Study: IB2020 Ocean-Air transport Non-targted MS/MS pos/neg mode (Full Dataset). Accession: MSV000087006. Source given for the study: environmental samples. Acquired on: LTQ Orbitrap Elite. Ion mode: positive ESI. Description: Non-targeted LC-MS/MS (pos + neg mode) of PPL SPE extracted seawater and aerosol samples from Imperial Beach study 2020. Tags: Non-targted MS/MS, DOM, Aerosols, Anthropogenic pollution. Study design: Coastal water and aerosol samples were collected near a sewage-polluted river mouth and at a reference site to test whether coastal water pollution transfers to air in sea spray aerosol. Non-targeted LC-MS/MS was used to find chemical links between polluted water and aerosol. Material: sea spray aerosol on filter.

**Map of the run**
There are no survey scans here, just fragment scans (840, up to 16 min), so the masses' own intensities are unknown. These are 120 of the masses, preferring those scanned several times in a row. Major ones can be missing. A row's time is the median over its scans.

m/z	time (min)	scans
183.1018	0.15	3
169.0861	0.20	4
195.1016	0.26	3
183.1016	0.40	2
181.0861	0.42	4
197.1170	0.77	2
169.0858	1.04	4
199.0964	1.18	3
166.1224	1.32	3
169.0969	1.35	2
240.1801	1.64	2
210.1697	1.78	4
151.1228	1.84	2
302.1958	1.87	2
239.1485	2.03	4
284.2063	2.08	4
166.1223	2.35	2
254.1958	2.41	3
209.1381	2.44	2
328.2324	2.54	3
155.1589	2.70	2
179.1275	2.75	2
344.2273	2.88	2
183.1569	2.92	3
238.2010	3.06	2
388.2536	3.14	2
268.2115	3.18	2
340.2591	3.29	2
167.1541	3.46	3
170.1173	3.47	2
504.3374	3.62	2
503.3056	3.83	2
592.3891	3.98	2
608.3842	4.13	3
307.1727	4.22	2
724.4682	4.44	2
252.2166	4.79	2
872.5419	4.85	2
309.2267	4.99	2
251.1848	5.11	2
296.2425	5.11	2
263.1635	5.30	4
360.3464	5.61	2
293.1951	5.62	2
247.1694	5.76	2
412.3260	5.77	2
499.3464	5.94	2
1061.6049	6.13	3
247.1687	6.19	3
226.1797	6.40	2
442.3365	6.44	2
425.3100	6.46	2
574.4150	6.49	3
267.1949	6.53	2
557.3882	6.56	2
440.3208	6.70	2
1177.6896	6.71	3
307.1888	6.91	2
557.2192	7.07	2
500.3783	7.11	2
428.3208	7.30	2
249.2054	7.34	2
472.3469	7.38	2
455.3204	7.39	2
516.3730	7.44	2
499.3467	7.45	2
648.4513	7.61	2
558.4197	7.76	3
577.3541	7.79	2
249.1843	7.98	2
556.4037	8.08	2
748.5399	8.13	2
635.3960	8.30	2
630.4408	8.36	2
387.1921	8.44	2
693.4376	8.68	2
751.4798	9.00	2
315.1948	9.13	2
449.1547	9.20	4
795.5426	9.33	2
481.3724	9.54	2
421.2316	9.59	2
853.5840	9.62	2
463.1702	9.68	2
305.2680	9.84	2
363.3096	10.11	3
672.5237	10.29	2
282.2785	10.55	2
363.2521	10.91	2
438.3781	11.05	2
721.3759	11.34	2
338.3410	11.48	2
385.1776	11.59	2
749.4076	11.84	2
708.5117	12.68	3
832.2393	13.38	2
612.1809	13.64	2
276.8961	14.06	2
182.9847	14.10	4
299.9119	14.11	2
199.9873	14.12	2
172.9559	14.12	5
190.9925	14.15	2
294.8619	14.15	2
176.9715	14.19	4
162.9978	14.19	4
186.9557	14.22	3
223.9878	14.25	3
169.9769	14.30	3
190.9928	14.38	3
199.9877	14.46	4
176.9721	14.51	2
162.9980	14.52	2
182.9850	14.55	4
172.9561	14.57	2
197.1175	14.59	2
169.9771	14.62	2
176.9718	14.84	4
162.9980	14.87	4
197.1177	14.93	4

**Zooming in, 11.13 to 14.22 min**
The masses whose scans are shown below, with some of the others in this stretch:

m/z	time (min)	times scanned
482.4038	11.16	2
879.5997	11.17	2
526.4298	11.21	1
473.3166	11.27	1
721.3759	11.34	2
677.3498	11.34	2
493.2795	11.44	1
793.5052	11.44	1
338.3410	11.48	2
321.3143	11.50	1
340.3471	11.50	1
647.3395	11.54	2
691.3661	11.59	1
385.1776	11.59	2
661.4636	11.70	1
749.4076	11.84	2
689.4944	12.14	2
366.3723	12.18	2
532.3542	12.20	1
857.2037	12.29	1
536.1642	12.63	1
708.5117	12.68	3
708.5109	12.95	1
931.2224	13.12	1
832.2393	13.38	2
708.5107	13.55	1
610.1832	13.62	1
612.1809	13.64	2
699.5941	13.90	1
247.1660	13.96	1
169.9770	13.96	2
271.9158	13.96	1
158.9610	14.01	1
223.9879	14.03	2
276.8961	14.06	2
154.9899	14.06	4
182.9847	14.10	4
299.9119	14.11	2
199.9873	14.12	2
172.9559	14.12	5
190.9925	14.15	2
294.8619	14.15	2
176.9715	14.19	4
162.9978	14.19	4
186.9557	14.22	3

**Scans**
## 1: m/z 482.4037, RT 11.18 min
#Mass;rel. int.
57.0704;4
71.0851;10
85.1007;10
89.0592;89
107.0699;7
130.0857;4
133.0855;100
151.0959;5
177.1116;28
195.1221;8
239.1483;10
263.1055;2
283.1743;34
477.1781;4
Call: Ion C25H56NO7+, likely [M+NH4]+ of C25H52O7; structure open. Likely class: Organooxygen compounds.
Peaks: m/z 57.0704 C4H9+; m/z 71.0851 C5H11+; m/z 85.1007 C6H13+; m/z 107.0699 C4H11O3+; m/z 151.0959 C6H15O4+; m/z 195.1221 C8H19O5+; m/z 239.1483 C10H23O6+; m/z 283.1743 C12H27O7+ (loss of C13H29N)
Possible structures for C25H52O7 [M+NH4]+ (probability): 27% CCCCCCCCCCCCCOCCOCCOCCOCCOCCOCCO; 8% CCCCCCCCCCCC(C)OCCOCCOCCOCCOCCOCCO (in silico); 65% not listed

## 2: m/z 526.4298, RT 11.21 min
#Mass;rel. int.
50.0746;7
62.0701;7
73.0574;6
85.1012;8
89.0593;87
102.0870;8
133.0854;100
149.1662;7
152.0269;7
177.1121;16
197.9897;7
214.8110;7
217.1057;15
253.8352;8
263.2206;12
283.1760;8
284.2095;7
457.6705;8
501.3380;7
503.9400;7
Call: Tentatively CCCCCCCCCCCCCOCCOCCOCCOCCOCCOCCOCCO or a related isomer (C27H56O8, [M+NH4]+). This scan alone may not settle the call.
Peaks: m/z 85.1012 C6H13+; m/z 217.1057 C10H17O5+; m/z 263.2206 C14H31O4+

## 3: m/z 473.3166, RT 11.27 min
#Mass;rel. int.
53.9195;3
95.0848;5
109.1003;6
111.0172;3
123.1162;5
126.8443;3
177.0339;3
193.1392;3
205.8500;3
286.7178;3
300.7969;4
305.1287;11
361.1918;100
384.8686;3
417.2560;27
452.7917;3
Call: Tentative composition C29H46O3P+. Likely class: Benzene and substituted derivatives.
Peaks: m/z 95.0848 C7H11+; m/z 109.1003 C8H13+; m/z 123.1162 C9H15+; m/z 305.1287 C17H22O3P+ (loss of C12H24); m/z 361.1918 C21H30O3P+ (loss of C8H16)

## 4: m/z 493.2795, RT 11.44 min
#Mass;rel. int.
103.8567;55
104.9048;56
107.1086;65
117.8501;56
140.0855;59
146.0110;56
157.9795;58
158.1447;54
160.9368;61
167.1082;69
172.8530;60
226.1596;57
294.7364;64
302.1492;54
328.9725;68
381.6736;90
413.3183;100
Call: The ion is C22H46NaO8S+. This scan alone may not settle the call.

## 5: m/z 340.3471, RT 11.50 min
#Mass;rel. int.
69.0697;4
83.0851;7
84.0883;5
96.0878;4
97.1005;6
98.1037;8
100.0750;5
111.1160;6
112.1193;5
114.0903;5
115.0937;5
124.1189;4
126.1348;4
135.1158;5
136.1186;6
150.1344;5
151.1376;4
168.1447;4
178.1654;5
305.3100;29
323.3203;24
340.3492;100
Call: Mass differences fit NH3 to 323.3203, H2O + NH3 to 305.3100. Small ions: 111.1160 C8H15+, 100.0750 C5H10NO+, 97.1005 C7H13+, 83.0851 C6H11+, 69.0697 C5H9+.

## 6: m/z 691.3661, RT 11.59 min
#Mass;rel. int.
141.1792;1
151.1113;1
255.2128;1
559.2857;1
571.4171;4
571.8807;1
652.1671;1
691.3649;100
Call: Small ions: 151.1113 C10H15O+. Ranked ion formulas (unconfirmed): C32H60NaO12S+, score 0.12.

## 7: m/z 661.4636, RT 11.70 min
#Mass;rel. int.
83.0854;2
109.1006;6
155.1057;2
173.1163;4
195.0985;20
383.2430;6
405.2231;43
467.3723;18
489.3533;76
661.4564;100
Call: Small ions: 173.1163 C9H17O3+, 109.1006 C8H13+. Ranked ion formulas (unconfirmed): C37H66NaO8+, score 0.30.

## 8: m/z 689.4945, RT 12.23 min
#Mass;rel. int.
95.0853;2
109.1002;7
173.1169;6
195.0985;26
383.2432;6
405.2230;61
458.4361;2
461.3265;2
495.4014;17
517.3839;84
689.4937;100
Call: Tentative composition C39H70NaO8+.
Peaks: m/z 109.1002 C8H13+; m/z 173.1169 C9H17O3+; m/z 195.0985 C9H16NaO3+; m/z 405.2230 C21H34NaO6+; m/z 517.3839 C30H54NaO5+ (loss of C9H16O3); m/z 689.4937 precursor

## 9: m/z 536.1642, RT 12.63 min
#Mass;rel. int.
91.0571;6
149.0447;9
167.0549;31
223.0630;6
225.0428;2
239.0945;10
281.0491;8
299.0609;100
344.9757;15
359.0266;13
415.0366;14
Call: Reads as siloxane background ion.

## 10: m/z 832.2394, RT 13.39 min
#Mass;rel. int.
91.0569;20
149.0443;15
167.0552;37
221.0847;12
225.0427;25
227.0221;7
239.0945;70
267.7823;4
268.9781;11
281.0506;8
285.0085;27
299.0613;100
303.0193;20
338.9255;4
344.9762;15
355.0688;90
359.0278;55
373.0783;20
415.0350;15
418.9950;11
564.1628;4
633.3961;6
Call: Reads as siloxane background ion.

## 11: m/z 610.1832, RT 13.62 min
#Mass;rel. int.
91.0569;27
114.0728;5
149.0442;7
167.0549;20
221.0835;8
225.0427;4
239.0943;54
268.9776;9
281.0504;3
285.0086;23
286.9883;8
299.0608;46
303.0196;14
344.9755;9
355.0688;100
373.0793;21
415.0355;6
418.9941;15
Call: Reads as siloxane background ion.

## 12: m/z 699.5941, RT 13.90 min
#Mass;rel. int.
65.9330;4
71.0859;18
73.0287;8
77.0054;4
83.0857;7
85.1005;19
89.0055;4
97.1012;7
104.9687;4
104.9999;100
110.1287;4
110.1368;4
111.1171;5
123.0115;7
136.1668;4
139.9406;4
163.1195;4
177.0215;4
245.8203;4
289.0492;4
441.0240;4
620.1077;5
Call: Ion C42H83O5S+, likely [M+H]+ of C42H82O5S; structure open.
Peaks: m/z 71.0859 C5H11+; m/z 73.0287 C3H5O2+; m/z 77.0054 C2H5OS+; m/z 83.0857 C6H11+; m/z 85.1005 C6H13+; m/z 89.0055 C3H5OS+; m/z 97.1012 C7H13+; m/z 104.9999 C3H5O2S+; m/z 111.1171 C8H15+; m/z 123.0115 C3H7O3S+; m/z 177.0215 C6H9O4S+

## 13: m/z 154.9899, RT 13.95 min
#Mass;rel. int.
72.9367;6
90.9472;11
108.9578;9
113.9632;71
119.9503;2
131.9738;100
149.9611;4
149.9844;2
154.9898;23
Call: Reads as inorganic or metal-containing ion.

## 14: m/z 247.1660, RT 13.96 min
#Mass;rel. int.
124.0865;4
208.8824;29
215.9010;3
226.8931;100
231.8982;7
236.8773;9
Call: Reads as inorganic or metal-containing ion.

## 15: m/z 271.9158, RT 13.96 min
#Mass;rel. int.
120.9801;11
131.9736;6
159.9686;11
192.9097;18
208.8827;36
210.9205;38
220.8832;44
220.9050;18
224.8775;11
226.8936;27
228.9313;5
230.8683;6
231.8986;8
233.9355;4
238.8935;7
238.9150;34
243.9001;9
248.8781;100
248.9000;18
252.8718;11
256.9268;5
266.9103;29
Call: Reads as inorganic or metal-containing ion.

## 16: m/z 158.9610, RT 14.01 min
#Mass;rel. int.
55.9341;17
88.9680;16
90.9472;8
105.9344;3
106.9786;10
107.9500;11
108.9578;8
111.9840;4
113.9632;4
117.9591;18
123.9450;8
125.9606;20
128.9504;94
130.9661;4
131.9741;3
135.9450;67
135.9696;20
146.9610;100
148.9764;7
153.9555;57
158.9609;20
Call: Reads as inorganic or metal-containing ion.

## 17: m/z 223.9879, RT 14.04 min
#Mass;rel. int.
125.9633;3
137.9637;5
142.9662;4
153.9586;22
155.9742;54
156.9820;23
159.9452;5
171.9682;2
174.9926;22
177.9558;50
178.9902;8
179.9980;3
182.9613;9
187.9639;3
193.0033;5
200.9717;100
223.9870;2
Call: Reads as inorganic or metal-containing ion.

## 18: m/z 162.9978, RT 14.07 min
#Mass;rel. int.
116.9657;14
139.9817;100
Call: Reads as inorganic or metal-containing ion.

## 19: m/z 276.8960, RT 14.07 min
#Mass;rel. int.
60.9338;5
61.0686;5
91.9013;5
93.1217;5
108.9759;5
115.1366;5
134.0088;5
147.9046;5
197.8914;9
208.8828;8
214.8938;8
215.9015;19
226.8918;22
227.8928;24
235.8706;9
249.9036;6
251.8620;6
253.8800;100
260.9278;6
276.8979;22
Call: Reads as inorganic or metal-containing ion.

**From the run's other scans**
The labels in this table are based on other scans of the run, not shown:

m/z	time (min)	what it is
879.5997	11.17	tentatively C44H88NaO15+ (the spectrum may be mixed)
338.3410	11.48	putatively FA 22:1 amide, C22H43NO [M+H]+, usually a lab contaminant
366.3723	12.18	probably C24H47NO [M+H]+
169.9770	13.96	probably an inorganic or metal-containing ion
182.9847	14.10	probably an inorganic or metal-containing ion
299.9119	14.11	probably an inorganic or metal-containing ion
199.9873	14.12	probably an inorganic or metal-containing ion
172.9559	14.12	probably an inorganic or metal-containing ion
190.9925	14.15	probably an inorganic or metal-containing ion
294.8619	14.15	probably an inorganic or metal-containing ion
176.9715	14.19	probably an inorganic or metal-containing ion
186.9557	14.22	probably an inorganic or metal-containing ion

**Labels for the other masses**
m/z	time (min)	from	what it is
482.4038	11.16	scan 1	probably C25H52O7 [M+NH4]+
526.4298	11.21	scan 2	tentatively CCCCCCCCCCCCCOCCOCCOCCOCCOCCOCCOCCO or an isomer, C27H56O8 [M+NH4]+, usually a lab contaminant
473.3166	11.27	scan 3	tentatively C29H46O3P+
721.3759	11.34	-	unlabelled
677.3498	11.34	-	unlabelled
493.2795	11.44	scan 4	probably C22H46NaO8S+
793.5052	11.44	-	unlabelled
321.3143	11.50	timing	probably [M+H-NH3]+ of the molecule that gives 338.3410 (putatively FA 22:1 amide), usually a lab contaminant
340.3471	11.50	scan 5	unlabelled
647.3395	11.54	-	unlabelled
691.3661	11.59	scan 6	unlabelled
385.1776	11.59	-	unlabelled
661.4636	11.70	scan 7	unlabelled
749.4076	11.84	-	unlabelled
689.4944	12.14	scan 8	tentatively C39H70NaO8+
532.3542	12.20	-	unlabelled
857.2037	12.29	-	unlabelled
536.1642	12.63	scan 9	probably a siloxane background ion
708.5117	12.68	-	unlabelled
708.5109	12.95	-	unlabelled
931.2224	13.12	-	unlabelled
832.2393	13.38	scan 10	probably a siloxane background ion
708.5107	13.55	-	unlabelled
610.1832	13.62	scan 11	probably a siloxane background ion
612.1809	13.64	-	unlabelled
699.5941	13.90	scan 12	probably C42H82O5S [M+H]+
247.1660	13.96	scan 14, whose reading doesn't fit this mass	unlabelled
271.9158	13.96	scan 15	probably an inorganic or metal-containing ion
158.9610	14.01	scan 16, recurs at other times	probably an inorganic or metal-containing ion (perhaps background, or a peak's tail)
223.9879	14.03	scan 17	probably an inorganic or metal-containing ion
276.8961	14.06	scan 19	probably an inorganic or metal-containing ion
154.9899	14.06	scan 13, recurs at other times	probably an inorganic or metal-containing ion (perhaps background, or a peak's tail)
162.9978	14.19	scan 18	probably an inorganic or metal-containing ion

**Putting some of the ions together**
- At 11.48 min, 2 masses probably come from one molecule, putatively FA 22:1 amide (C22H43NO), usually a lab contaminant: 338.3410 [M+H]+ and 321.3143 [M+H-NH3]+.